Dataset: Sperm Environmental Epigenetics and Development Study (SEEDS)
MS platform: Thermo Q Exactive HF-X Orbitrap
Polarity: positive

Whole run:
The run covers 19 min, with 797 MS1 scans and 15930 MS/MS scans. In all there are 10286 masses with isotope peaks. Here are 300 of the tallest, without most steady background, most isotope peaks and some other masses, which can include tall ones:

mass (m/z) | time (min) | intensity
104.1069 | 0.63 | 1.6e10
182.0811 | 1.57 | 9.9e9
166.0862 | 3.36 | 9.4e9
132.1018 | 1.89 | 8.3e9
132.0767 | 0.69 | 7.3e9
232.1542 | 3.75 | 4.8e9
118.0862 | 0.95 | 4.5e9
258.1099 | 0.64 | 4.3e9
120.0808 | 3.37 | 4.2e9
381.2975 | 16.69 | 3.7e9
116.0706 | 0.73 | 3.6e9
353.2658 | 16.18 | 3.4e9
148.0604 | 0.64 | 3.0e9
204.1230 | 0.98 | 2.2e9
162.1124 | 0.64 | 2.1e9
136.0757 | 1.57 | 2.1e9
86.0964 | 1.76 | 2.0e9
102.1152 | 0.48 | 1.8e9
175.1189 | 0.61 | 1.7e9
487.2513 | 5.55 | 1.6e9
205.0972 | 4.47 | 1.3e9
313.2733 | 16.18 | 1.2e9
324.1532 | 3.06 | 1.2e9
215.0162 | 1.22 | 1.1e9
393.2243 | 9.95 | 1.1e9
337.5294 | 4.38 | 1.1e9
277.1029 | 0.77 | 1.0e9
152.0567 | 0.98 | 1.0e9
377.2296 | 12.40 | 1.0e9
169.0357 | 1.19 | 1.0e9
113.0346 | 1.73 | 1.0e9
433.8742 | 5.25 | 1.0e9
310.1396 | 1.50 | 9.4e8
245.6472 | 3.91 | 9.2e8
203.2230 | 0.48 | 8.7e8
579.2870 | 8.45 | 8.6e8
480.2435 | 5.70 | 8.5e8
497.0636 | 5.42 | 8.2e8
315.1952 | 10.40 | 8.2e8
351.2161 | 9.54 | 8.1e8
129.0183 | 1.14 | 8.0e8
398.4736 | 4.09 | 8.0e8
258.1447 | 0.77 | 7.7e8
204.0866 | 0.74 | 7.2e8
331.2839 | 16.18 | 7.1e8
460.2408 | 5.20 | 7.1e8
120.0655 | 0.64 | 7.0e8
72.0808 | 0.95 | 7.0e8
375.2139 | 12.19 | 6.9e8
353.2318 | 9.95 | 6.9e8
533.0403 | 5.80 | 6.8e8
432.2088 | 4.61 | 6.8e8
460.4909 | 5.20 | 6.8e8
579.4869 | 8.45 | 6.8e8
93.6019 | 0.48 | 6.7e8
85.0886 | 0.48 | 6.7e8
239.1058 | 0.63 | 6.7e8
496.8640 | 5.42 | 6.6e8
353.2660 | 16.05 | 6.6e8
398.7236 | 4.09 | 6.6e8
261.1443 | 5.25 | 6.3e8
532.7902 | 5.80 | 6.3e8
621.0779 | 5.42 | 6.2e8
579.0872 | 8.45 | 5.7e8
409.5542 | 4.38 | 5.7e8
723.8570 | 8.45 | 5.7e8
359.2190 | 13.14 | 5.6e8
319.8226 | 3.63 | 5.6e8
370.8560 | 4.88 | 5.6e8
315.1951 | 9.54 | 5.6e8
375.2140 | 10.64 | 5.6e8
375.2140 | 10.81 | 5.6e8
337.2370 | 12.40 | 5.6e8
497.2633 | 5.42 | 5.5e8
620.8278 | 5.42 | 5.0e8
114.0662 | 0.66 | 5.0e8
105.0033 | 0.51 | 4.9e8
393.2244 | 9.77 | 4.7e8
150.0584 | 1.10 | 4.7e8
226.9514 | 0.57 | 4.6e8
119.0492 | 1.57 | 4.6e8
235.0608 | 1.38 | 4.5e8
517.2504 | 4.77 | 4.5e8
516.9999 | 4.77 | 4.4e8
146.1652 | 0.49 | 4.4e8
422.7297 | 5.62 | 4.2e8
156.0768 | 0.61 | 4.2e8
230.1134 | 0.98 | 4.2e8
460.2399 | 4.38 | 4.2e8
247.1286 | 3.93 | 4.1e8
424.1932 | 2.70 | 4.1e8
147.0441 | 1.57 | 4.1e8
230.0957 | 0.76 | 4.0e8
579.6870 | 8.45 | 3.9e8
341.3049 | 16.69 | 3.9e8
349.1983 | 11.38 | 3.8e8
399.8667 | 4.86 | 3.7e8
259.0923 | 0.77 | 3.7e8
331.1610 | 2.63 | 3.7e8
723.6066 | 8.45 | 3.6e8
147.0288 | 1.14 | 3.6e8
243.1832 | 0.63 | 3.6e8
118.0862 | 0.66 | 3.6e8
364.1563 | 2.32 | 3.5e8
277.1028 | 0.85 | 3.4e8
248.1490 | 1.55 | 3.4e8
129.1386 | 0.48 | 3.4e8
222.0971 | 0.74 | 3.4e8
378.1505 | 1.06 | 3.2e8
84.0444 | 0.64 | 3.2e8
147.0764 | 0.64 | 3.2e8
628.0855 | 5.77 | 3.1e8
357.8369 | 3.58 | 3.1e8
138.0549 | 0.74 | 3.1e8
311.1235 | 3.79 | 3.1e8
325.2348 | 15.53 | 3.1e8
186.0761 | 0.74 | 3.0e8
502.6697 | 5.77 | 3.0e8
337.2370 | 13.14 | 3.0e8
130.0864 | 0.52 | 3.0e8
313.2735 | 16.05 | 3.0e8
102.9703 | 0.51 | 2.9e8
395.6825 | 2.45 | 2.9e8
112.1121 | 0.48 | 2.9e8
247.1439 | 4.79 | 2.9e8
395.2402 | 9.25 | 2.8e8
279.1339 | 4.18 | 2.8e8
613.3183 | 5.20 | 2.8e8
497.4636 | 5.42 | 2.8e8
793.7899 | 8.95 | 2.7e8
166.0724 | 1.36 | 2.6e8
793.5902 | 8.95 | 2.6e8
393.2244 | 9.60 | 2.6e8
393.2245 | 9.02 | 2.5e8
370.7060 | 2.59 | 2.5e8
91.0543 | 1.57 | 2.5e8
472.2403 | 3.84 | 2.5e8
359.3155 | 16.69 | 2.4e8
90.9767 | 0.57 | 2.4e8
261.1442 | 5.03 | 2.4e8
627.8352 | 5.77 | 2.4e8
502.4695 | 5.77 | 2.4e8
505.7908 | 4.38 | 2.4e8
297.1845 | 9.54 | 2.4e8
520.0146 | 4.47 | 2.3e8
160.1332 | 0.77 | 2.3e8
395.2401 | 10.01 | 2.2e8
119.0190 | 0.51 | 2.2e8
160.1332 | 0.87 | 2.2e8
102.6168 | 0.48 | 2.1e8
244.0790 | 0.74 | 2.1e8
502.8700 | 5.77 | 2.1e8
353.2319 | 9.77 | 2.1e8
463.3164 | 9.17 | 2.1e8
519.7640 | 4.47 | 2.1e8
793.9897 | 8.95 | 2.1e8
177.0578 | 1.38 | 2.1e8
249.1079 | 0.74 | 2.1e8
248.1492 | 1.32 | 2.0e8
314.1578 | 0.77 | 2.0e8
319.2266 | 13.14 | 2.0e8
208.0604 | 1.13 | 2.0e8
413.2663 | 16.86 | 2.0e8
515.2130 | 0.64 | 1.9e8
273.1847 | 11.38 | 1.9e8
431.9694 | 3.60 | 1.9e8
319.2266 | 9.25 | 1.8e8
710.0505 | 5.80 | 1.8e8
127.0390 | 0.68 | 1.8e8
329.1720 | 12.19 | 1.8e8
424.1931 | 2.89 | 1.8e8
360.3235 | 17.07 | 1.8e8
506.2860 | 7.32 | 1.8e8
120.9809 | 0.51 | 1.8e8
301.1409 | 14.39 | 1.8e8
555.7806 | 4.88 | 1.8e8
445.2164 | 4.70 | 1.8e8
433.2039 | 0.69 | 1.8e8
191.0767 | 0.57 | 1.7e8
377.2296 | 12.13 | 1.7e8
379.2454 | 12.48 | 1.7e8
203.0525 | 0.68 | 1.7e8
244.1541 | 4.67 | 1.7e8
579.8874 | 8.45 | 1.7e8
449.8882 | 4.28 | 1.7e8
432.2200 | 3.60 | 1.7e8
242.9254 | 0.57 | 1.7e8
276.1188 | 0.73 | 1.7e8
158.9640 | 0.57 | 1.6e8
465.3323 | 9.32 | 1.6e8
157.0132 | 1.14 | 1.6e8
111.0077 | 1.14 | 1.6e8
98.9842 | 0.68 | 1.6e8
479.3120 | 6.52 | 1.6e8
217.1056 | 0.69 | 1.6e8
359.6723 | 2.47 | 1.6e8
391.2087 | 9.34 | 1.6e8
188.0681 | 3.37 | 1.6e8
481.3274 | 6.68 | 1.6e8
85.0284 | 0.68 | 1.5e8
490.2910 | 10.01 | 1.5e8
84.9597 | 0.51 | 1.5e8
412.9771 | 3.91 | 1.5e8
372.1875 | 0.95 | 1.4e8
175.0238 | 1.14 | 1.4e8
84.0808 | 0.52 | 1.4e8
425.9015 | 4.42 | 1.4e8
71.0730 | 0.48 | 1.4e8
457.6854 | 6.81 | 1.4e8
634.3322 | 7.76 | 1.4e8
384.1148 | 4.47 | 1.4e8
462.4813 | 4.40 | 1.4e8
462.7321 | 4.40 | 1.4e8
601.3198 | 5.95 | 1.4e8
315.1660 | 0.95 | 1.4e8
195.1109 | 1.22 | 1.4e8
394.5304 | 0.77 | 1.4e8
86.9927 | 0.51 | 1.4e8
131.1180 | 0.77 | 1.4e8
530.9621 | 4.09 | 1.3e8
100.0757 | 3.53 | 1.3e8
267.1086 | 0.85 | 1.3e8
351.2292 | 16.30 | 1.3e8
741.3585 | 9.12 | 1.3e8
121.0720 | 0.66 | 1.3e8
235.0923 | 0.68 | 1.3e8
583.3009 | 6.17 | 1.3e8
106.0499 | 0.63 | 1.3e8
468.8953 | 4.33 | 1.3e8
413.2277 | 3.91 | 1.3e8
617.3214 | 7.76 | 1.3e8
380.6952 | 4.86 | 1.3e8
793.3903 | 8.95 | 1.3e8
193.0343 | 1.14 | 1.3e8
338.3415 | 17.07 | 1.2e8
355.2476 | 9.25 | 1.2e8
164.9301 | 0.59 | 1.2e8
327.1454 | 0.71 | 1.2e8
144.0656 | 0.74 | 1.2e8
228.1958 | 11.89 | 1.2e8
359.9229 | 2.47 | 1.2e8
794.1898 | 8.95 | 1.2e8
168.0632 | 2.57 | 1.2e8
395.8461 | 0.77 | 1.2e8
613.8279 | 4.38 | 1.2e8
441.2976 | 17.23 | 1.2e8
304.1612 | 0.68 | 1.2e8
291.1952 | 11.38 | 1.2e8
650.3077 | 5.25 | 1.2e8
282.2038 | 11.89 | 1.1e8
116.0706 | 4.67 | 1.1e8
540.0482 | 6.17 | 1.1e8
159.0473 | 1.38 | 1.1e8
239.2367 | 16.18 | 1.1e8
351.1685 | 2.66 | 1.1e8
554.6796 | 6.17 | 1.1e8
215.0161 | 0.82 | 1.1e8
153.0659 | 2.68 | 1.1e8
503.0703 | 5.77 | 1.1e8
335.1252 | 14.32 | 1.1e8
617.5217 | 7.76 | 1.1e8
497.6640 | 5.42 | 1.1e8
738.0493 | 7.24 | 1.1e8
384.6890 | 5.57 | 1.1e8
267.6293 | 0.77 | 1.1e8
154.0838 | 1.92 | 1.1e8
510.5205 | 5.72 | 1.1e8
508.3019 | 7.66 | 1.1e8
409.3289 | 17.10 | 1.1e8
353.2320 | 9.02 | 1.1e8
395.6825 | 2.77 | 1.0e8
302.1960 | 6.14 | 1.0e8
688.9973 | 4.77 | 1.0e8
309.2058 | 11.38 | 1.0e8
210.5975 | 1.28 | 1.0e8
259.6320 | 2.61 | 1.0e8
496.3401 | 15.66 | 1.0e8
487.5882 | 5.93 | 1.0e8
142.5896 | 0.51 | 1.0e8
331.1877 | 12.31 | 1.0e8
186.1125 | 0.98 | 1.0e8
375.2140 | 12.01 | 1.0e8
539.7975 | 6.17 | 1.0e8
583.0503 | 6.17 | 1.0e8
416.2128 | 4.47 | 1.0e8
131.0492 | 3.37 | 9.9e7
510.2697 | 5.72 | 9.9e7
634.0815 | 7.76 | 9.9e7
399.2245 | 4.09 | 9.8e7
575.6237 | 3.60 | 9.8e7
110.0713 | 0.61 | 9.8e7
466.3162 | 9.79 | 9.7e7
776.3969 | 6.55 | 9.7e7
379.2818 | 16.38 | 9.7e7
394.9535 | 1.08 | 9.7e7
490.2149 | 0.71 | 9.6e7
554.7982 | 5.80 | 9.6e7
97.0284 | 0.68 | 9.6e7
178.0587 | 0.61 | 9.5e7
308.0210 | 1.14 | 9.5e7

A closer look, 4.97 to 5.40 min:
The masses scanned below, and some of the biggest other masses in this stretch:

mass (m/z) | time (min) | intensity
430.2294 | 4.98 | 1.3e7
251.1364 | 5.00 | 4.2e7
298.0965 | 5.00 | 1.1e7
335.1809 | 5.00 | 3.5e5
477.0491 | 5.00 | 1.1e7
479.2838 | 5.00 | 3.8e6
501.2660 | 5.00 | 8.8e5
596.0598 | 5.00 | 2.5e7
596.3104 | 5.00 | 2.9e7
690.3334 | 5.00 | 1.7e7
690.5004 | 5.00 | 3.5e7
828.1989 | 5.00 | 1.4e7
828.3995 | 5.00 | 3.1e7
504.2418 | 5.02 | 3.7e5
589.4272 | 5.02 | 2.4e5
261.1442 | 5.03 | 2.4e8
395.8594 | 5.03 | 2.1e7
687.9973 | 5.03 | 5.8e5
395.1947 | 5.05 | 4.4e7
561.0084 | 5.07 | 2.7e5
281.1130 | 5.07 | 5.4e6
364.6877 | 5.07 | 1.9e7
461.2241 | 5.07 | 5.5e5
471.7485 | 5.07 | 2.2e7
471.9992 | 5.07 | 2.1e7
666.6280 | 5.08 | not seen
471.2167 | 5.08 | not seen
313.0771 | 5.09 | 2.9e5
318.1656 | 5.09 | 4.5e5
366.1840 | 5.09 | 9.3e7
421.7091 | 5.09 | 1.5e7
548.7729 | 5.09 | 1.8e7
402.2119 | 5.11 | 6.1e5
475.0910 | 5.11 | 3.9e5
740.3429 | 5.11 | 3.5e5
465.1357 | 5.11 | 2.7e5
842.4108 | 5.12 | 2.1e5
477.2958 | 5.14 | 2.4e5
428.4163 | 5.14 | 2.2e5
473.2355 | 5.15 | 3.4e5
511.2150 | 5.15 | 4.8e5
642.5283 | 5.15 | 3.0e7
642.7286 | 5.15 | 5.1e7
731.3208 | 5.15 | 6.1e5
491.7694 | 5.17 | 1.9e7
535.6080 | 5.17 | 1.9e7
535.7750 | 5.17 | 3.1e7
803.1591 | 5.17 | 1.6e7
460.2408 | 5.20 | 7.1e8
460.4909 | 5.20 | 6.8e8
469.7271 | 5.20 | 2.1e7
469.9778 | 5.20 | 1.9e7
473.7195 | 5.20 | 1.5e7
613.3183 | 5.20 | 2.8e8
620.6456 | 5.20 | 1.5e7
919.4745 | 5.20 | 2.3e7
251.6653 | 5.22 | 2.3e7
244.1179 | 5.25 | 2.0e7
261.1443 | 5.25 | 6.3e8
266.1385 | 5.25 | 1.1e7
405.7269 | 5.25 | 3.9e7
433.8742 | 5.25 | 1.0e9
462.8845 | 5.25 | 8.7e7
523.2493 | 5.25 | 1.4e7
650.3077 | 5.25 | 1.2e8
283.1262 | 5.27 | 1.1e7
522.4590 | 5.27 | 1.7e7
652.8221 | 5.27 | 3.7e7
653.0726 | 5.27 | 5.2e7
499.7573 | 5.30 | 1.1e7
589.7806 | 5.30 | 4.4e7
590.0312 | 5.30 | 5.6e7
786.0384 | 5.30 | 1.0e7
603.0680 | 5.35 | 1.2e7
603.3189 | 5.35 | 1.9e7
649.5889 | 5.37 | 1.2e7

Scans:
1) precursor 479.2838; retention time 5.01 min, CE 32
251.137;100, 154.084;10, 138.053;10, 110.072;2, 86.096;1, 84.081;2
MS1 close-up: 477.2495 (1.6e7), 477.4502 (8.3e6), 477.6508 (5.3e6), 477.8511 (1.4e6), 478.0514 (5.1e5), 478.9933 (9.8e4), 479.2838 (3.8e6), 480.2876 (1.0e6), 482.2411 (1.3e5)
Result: Ion formula C22H40N4NaO6+; adduct and structure open. Estimated probability 0.97.
Peak formulas, by exact mass: m/z 251.137 C11H20N2NaO3+ | m/z 154.084 C6H13NNaO2+ | m/z 138.053 C5H9NNaO2+

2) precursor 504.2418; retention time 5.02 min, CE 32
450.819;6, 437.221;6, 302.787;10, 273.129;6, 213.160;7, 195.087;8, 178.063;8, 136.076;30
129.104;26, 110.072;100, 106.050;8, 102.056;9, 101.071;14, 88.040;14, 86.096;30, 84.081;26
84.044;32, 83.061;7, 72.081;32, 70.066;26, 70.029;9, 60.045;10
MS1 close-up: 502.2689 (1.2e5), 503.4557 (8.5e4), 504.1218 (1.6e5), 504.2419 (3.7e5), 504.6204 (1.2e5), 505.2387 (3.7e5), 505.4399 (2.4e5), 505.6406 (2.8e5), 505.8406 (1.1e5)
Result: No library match. No formula scored well. Small ions: 136.076 C8H10NO+, 110.072 C5H8N3+, 106.050 C3H8NO3+, 102.056 C4H8NO2+, 101.071 C4H9N2O+, 86.096 C5H12N+, 84.081 C5H10N+, 84.044 C4H6NO+, 83.061 C4H7N2+, 72.081 C4H10N+, 70.066 C4H8N+, 70.029 C3H4NO+, 60.045 C2H6NO+.

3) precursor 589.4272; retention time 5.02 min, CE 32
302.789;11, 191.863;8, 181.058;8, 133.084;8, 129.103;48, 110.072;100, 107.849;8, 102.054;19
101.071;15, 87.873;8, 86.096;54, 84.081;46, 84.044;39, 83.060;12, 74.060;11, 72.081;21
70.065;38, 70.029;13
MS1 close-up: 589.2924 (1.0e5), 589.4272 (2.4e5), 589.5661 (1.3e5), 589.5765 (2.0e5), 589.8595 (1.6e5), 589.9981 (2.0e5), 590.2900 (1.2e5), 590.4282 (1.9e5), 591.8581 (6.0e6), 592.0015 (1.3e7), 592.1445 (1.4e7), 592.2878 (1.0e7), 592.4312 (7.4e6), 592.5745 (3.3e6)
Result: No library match. No formula scored well. Small ions: 129.103 C6H13N2O+, 110.072 C5H8N3+, 101.071 C4H9N2O+, 86.096 C5H12N+, 84.081 C5H10N+, 84.044 C4H6NO+, 83.060 C4H7N2+, 74.060 C3H8NO+, 72.081 C4H10N+, 70.065 C4H8N+, 70.029 C3H4NO+. The spectrum may be mixed.

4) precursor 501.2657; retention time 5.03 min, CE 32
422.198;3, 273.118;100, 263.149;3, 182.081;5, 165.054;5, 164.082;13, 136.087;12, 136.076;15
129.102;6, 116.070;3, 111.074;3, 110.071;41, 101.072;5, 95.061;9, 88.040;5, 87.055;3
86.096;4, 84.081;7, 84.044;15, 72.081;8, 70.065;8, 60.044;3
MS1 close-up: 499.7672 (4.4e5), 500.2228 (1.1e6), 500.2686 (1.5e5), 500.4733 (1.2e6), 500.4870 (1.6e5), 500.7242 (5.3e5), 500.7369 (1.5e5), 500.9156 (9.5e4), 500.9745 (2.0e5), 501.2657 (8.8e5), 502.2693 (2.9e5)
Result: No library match. No formula scored well. Small ions: 136.087 C7H10N3+, 136.076 C8H10NO+, 129.102 C6H13N2O+, 110.071 C5H8N3+, 95.061 C5H7N2+, 88.040 C3H6NO2+, 84.081 C5H10N+, 84.044 C4H6NO+, 72.081 C4H10N+, 70.065 C4H8N+. The spectrum may be mixed.

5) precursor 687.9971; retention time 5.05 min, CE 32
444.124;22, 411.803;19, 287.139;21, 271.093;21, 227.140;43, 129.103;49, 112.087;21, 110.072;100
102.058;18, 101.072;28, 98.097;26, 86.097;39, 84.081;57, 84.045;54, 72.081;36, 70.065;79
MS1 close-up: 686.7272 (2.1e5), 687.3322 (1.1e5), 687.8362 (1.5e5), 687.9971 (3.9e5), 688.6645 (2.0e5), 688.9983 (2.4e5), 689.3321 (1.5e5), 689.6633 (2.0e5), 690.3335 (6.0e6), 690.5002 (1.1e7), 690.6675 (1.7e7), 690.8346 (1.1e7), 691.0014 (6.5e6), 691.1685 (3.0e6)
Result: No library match. No formula scored well. Small ions: 129.103 C6H13N2O+, 112.087 C5H10N3+, 101.072 C4H9N2O+, 98.097 C6H12N+, 86.097 C5H12N+, 84.081 C5H10N+, 84.045 C4H6NO+, 72.081 C4H10N+, 70.065 C4H8N+. The spectrum may be mixed.

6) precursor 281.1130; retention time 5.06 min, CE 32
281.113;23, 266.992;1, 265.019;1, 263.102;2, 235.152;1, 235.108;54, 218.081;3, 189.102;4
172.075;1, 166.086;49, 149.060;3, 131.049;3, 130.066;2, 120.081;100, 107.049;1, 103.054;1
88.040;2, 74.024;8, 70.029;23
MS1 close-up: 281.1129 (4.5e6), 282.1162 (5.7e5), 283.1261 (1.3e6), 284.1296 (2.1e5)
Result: Tentatively beta-aspartyl-phenylalanine, NC(CC(=O)NC(Cc1ccccc1)C(=O)O)C(=O)O (C13H16N2O5, [M+H]+). Estimated probability 0.62.
Peak formulas, by exact mass: m/z 281.113 precursor | m/z 235.108 C12H15N2O3+ | m/z 189.102 C11H13N2O+ | m/z 166.086 C9H12NO2+ | m/z 120.081 C8H10N+ | m/z 74.024 C2H4NO2+ | m/z 70.029 C3H4NO+
Chance of each structure for C13H16N2O5 [M+H]+: beta-aspartyl-phenylalanine, NC(CC(=O)NC(Cc1ccccc1)C(=O)O)C(=O)O: 62% | Asp-Phe, NC(CC(=O)O)C(=O)NC(Cc1ccccc1)C(=O)O: 5% | something else: 33%

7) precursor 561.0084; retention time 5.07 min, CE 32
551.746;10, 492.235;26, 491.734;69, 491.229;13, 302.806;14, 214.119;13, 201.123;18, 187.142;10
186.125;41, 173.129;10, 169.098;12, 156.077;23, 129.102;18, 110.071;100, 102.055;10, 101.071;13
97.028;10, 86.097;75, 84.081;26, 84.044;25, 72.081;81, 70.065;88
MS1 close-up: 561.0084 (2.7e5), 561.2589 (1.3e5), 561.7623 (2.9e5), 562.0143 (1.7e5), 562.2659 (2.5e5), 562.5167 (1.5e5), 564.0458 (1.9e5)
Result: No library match. No formula scored well. Small ions: 169.098 C8H13N2O2+, 156.077 C6H10N3O2+, 129.102 C6H13N2O+, 110.071 C5H8N3+, 102.055 C4H8NO2+, 101.071 C4H9N2O+, 97.028 C5H5O2+, 86.097 C5H12N+, 84.081 C5H10N+, 84.044 C4H6NO+, 72.081 C4H10N+, 70.065 C4H8N+.

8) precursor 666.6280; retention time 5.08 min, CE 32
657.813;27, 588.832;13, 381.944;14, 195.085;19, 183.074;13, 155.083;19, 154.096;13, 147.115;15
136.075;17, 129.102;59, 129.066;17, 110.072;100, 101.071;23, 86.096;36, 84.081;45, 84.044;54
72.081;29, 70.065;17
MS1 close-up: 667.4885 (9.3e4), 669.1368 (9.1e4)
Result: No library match. No formula scored well. Small ions: 129.102 C6H13N2O+, 129.066 C5H9N2O2+, 110.072 C5H8N3+, 101.071 C4H9N2O+, 86.096 C5H12N+, 84.081 C5H10N+, 84.044 C4H6NO+, 72.081 C4H10N+, 70.065 C4H8N+.

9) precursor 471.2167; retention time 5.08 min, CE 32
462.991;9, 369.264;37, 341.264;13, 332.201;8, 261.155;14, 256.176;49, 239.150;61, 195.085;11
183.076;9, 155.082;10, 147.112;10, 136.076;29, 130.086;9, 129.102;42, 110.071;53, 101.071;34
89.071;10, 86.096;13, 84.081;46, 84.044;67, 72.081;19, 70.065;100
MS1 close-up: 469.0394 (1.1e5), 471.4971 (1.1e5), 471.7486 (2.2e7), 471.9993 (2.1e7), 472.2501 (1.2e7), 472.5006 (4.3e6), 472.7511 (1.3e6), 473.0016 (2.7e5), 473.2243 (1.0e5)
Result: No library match. No formula scored well. Mass differences fit C12H20O10 to 147.112. Small ions: 155.082 C7H11N2O2+, 147.112 C6H15N2O2+, 136.076 C8H10NO+, 110.071 C5H8N3+, 101.071 C4H9N2O+, 89.071 C3H9N2O+, 86.096 C5H12N+, 84.081 C5H10N+, 84.044 C4H6NO+, 72.081 C4H10N+, 70.065 C4H8N+.

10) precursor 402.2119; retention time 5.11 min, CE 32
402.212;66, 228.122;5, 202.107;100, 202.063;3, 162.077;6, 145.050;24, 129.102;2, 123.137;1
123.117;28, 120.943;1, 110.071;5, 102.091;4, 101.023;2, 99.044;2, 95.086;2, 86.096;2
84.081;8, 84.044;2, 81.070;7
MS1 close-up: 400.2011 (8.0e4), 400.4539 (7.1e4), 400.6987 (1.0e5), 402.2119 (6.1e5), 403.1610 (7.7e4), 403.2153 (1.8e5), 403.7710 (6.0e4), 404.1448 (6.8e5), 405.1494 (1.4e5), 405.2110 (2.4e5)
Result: Likely formula C19H31NO8 ([M+H]+, ion C19H32NO8+). Estimated probability 0.97. Class: Carboxylic acids and derivatives.
Peak formulas, by exact mass: m/z 402.212 precursor | m/z 202.107 C9H16NO4+ | m/z 162.077 C6H12NO4+ | m/z 145.050 C6H9O4+ | m/z 123.117 C9H15+ | m/z 102.091 C5H12NO+ | m/z 84.081 C5H10N+ | m/z 81.070 C6H9+
Chance of each structure for C19H31NO8 [M+H]+: CC1(C)CC(OC(=O)CCC(=O)O)CC(C)(C)N1CCOC(=O)CCC(=O)O (in silico): 22% | something else: 78%

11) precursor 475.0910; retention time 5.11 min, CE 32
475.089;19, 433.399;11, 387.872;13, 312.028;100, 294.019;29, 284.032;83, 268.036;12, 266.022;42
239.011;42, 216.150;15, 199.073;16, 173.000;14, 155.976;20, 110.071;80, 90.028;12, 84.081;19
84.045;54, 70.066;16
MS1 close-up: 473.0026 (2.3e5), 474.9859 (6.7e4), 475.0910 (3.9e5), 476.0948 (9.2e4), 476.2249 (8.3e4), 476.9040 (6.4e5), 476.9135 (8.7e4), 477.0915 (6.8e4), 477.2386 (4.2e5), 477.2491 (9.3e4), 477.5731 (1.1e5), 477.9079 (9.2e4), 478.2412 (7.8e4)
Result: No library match. No formula scored well. Small ions: 110.071 C5H8N3+, 84.081 C5H10N+, 84.045 C4H6NO+, 70.066 C4H8N+.

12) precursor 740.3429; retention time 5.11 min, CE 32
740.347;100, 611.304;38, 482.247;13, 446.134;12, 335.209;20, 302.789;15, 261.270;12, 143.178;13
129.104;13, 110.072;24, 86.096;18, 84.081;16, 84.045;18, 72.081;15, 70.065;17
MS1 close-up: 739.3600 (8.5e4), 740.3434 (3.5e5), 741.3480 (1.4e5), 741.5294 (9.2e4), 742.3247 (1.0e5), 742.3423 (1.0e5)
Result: Likely formula C30H51N7O13 ([M+Na]+, ion C30H51N7NaO13+). Estimated probability 0.92. Class: Carboxylic acids and derivatives. Another ion of the same compound would help confirm this.
Peak formulas, by exact mass: m/z 740.347 precursor | m/z 446.134 C10H25N5NaO13+ | m/z 110.072 C5H8N3+ | m/z 86.096 C5H12N+ | m/z 84.081 C5H10N+ | m/z 84.045 C4H6NO+ | m/z 72.081 C4H10N+ | m/z 70.065 C4H8N+

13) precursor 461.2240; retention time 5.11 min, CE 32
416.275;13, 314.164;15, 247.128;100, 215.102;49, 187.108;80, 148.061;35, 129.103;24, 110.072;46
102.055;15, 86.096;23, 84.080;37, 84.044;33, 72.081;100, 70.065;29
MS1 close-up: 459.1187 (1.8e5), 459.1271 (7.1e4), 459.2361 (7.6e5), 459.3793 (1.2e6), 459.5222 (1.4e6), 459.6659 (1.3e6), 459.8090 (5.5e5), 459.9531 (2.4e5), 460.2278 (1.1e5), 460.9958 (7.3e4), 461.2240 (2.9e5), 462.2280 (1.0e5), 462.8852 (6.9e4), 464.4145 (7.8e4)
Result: Likely formula C19H32N4O9 ([M+H]+, ion C19H33N4O9+). Estimated probability 0.98. Class: Polypeptides.
Peak formulas, by exact mass: m/z 314.164 C18H22N2O3+• | m/z 247.128 C10H19N2O5+ | m/z 215.102 C9H15N2O4+ | m/z 187.108 C8H15N2O3+ | m/z 148.061 C5H10NO4+ | m/z 129.103 C6H13N2O+ | m/z 110.072 C5H8N3+ | m/z 102.055 C4H8NO2+ | m/z 86.096 C5H12N+ | m/z 84.080 C5H10N+ | m/z 84.044 C4H6NO+ | m/z 72.081 C4H10N+ | m/z 70.065 C4H8N+

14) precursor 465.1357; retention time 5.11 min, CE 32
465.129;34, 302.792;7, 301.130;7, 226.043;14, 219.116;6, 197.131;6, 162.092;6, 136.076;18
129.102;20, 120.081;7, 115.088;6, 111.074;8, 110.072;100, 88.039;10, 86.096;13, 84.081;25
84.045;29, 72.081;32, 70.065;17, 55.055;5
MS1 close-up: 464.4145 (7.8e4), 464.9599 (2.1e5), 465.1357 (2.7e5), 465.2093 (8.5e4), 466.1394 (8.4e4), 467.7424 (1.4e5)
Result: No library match. No formula scored well. Small ions: 136.076 C8H10NO+, 129.102 C6H13N2O+, 120.081 C8H10N+, 110.072 C5H8N3+, 88.039 C3H6NO2+, 86.096 C5H12N+, 84.081 C5H10N+, 84.045 C4H6NO+, 72.081 C4H10N+, 70.065 C4H8N+, 55.055 C4H7+. The spectrum may be mixed.

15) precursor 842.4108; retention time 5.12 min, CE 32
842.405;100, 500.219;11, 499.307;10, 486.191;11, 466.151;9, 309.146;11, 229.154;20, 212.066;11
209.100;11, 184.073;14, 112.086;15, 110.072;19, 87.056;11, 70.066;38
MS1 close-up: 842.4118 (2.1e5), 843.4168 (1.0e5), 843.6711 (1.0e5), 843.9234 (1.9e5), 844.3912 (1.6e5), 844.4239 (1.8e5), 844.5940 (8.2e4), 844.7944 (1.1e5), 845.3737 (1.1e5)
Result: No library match. No formula scored well. Small ions: 87.056 C3H7N2O+, 70.066 C4H8N+.

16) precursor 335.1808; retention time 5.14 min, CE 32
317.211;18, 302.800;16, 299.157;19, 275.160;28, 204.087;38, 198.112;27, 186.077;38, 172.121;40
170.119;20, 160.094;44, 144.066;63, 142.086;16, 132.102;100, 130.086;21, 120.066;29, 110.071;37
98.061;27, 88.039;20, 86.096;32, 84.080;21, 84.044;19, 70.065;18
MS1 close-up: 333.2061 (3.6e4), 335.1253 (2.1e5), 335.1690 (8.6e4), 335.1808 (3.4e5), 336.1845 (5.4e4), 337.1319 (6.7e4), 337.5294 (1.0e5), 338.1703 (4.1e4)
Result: Best ion formula, uncertain: C14H27N2O7+. Another ion of the same compound would help confirm this. Estimated probability 0.74.
Peak formulas, by exact mass: m/z 275.160 C12H23N2O5+ | m/z 204.087 C8H14NO5+ | m/z 198.112 C10H16NO3+ | m/z 186.077 C8H12NO4+ | m/z 144.066 C6H10NO3+ | m/z 142.086 C7H12NO2+ | m/z 132.102 C6H14NO2+ | m/z 130.086 C6H12NO2+ | m/z 120.066 C4H10NO3+ | m/z 98.061 C5H8NO+ | m/z 88.039 C3H6NO2+ | m/z 86.096 C5H12N+ | m/z 84.080 C5H10N+ | m/z 84.044 C4H6NO+ | m/z 70.065 C4H8N+

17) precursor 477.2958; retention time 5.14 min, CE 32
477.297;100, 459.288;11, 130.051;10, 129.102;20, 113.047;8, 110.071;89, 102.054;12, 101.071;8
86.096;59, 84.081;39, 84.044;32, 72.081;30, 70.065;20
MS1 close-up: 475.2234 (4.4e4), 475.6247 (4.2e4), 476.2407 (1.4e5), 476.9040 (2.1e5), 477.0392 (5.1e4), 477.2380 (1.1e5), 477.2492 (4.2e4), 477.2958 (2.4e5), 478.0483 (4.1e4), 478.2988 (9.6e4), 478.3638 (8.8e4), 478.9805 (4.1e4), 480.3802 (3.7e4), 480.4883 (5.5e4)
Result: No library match. No formula scored well. Small ions: 129.102 C6H13N2O+, 110.071 C5H8N3+, 101.071 C4H9N2O+, 86.096 C5H12N+, 84.081 C5H10N+, 84.044 C4H6NO+, 72.081 C4H10N+, 70.065 C4H8N+. The spectrum may be mixed.

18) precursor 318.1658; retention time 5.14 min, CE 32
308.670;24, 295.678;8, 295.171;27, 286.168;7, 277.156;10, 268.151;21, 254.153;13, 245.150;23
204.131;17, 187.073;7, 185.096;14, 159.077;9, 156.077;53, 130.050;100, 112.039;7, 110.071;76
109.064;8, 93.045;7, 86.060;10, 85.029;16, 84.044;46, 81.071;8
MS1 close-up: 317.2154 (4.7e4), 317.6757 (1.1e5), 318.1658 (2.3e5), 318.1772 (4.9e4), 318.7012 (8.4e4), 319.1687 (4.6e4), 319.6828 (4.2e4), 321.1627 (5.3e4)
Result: Best ion formula, uncertain: C13H24N3O6+. Estimated probability 0.80. Class: Carboxylic acids and derivatives. The spectrum may be mixed.
Peak formulas, by exact mass: m/z 268.151 C9H22N3O6+ | m/z 245.150 C11H21N2O4+ | m/z 159.077 C6H11N2O3+ | m/z 156.077 C6H10N3O2+ | m/z 130.050 C5H8NO3+ | m/z 112.039 C5H6NO2+ | m/z 110.071 C5H8N3+ | m/z 93.045 C5H5N2+ | m/z 86.060 C4H8NO+ | m/z 85.029 C4H5O2+ | m/z 84.044 C4H6NO+ | m/z 81.071 C6H9+

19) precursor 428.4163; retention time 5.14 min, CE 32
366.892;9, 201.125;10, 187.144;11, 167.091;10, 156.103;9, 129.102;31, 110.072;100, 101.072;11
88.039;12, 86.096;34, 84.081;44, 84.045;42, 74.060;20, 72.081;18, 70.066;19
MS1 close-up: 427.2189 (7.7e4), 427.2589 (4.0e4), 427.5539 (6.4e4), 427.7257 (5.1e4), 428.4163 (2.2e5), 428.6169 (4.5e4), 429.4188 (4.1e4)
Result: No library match. No formula scored well. Small ions: 129.102 C6H13N2O+, 110.072 C5H8N3+, 88.039 C3H6NO2+, 86.096 C5H12N+, 84.081 C5H10N+, 84.045 C4H6NO+, 74.060 C3H8NO+, 72.081 C4H10N+, 70.066 C4H8N+.

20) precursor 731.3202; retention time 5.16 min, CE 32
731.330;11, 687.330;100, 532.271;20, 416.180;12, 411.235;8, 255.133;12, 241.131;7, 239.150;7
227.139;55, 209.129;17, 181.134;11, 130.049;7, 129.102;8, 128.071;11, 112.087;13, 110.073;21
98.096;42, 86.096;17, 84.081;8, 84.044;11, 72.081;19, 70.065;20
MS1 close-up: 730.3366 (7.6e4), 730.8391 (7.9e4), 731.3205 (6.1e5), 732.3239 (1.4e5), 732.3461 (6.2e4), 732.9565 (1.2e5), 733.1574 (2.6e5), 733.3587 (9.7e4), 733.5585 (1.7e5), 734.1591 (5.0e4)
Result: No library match. Tentative formulas, best first: C29H47N8O14+, score 0.11. Mass differences fit CO2 to 687.330. Small ions: 129.102 C6H13N2O+, 128.071 C6H10NO2+, 112.087 C5H10N3+, 98.096 C6H12N+, 86.096 C5H12N+, 84.081 C5H10N+, 84.044 C4H6NO+, 72.081 C4H10N+, 70.065 C4H8N+.

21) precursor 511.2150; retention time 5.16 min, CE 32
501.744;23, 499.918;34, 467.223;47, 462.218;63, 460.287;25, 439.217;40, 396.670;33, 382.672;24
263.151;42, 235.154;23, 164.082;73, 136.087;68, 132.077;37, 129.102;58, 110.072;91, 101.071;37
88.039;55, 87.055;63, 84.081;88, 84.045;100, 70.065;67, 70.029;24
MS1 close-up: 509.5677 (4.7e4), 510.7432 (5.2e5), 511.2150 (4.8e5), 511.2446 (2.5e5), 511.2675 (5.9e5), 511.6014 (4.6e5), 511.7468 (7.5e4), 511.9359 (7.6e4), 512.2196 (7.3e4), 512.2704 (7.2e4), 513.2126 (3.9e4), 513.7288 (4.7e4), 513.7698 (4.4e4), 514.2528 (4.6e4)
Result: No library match. No formula scored well. Small ions: 136.087 C7H10N3+, 129.102 C6H13N2O+, 110.072 C5H8N3+, 101.071 C4H9N2O+, 88.039 C3H6NO2+, 87.055 C3H7N2O+, 84.081 C5H10N+, 84.045 C4H6NO+, 70.065 C4H8N+, 70.029 C3H4NO+. The spectrum may be mixed.

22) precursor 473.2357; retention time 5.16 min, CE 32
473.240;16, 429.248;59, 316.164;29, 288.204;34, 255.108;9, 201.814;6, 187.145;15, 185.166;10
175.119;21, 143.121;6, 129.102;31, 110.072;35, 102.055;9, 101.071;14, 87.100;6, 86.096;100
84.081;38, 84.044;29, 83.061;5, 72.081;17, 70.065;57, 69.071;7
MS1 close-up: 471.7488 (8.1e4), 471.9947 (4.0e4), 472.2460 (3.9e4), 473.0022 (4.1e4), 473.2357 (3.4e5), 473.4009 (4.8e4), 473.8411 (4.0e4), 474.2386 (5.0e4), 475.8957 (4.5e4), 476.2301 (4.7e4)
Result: Ion formula C19H33N6O8+; adduct and structure open. Another ion of the same compound would help confirm this. Estimated probability 0.93.
Peak formulas, by exact mass: m/z 473.240 precursor | m/z 316.164 C14H24N2O6+• | m/z 187.145 C9H19N2O2+ | m/z 175.119 C6H15N4O2+ | m/z 129.102 C6H13N2O+ | m/z 110.072 C5H8N3+ | m/z 102.055 C4H8NO2+ | m/z 101.071 C4H9N2O+ | m/z 86.096 C5H12N+ | m/z 84.081 C5H10N+ | m/z 84.044 C4H6NO+ | m/z 83.061 C4H7N2+ | m/z 72.081 C4H10N+ | m/z 70.065 C4H8N+ | m/z 69.071 C5H9+

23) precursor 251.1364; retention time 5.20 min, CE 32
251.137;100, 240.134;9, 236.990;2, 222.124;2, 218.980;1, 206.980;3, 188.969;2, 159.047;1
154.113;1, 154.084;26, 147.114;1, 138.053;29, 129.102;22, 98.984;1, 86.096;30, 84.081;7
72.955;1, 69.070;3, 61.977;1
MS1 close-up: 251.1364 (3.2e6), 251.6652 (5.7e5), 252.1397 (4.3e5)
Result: Likely formula C11H20N2O3 ([M+Na]+, ion C11H20N2NaO3+). Estimated probability 0.92. Class: Carboxylic acids and derivatives. This scan alone may not settle the call.
Peak formulas, by exact mass: m/z 251.137 precursor | m/z 154.084 C6H13NNaO2+ | m/z 138.053 C5H9NNaO2+ | m/z 129.102 C6H13N2O+ | m/z 86.096 C5H12N+ | m/z 84.081 C5H10N+ | m/z 69.070 C5H9+
Chance of each structure for C11H20N2O3 [M+Na]+: Leucylproline, CC(C)CC(N)C(=O)N1CCCC1C(=O)O: 9% | H-Ile-Pro-OH, CCC(C)C(N)C(=O)N1CCCC1C(=O)O: 8% | Pro-ile, CCC(C)C(NC(=O)C1CCCN1)C(=O)O: 6% | something else: 77%

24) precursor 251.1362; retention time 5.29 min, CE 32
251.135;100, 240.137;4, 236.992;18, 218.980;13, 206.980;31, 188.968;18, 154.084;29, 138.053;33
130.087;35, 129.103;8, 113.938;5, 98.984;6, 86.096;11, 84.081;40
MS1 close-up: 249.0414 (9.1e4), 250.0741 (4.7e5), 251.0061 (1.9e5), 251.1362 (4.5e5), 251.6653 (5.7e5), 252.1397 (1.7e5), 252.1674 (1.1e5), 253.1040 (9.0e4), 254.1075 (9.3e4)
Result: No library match. No formula scored well. Small ions: 130.087 C6H12NO2+, 129.103 C6H13N2O+, 86.096 C5H12N+, 84.081 C5H10N+. The spectrum may be mixed.

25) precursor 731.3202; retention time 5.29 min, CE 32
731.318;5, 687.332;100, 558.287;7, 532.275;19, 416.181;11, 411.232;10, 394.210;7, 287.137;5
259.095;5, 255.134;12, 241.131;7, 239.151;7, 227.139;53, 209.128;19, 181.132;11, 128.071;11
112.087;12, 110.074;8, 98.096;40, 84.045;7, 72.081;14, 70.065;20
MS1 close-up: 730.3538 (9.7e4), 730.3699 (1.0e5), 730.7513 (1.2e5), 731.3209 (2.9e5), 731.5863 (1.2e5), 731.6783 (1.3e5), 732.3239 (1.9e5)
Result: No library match. Tentative formulas, best first: C29H47N8O14+, score 0.08. Mass differences fit CO2 to 687.332. Small ions: 128.071 C6H10NO2+, 112.087 C5H10N3+, 98.096 C6H12N+, 84.045 C4H6NO+, 72.081 C4H10N+, 70.065 C4H8N+. The spectrum may be mixed.

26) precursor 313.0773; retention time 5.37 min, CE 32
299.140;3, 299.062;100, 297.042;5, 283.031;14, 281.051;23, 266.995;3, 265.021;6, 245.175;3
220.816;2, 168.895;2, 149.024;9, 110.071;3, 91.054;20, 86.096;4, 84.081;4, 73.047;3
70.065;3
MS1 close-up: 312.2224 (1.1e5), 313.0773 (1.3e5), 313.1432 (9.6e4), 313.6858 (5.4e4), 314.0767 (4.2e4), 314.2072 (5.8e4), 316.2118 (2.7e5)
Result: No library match. No formula scored well. Small ions: 91.054 C7H7+. The spectrum may be mixed.

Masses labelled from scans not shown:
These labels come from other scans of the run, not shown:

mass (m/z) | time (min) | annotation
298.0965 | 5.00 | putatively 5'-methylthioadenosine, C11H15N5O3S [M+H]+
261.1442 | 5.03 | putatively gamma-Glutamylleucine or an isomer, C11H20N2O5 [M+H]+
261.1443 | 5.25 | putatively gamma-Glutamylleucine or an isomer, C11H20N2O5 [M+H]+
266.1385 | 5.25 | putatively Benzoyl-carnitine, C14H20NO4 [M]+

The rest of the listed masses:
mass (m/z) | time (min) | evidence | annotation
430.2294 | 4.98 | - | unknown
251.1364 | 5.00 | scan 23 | probably C11H20N2O3 [M+Na]+
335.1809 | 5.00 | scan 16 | tentatively C14H27N2O7+
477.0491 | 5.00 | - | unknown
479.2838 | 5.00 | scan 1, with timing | probably [2M+Na]+ of the molecule that gives 251.1364 (C11H20N2O3)
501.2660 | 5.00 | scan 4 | unknown
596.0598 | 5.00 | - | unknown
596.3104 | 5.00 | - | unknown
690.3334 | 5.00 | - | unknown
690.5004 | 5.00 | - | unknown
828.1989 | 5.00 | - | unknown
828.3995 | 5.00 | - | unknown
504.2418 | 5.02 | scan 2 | unknown
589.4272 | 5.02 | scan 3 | unknown
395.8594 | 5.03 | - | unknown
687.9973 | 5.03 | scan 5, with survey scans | probably an isotope peak of 687.6641
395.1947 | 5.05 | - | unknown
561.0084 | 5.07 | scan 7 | unknown
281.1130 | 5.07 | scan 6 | tentatively beta-aspartyl-phenylalanine, C13H16N2O5 [M+H]+
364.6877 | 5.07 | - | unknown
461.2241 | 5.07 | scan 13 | probably C19H32N4O9 [M+H]+
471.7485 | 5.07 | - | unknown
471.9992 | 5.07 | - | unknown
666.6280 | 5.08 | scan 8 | unknown
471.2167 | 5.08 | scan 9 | unknown
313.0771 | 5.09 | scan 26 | unknown
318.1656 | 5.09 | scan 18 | tentatively C13H24N3O6+ (the spectrum may be mixed)
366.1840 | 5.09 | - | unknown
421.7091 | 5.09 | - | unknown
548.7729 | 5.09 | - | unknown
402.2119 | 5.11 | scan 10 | probably C19H31NO8 [M+H]+
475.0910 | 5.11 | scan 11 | unknown
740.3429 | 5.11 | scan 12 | probably C30H51N7O13 [M+Na]+
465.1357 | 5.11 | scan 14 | unknown
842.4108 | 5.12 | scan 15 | unknown
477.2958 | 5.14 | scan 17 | unknown
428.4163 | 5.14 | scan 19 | unknown
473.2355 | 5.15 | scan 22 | probably C19H33N6O8+
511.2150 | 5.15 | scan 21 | unknown
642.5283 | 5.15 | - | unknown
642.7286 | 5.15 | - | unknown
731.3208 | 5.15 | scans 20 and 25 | unknown
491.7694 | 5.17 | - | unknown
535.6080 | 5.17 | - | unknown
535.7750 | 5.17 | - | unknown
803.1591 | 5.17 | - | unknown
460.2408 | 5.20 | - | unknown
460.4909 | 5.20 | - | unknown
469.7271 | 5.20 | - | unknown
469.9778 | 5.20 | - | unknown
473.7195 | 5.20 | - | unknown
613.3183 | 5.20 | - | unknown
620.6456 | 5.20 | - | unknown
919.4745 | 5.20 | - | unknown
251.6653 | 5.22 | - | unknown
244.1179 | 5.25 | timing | probably [M+H-NH3]+ of the molecule that gives 261.1443 (putatively gamma-Glutamylleucine or an isomer)
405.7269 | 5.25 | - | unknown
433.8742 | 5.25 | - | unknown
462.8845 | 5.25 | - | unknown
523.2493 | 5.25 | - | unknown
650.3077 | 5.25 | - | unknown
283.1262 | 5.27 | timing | probably [M+Na]+ of the molecule that gives 261.1443 (putatively gamma-Glutamylleucine or an isomer)
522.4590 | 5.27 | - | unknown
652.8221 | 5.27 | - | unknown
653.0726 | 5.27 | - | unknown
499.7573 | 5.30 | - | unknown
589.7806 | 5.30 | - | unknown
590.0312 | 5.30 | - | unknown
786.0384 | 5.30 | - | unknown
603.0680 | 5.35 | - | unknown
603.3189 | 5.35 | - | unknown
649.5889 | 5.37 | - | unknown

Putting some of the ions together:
- At 5.00 min, 2 masses probably come from one molecule, C11H20N2O3: 251.1364 [M+Na]+ and 479.2838 [2M+Na]+.
- At 5.25 min, 3 masses probably come from one molecule, putatively gamma-Glutamylleucine or an isomer (C11H20N2O5): 261.1443 [M+H]+, 283.1262 [M+Na]+ and 244.1179 [M+H-NH3]+.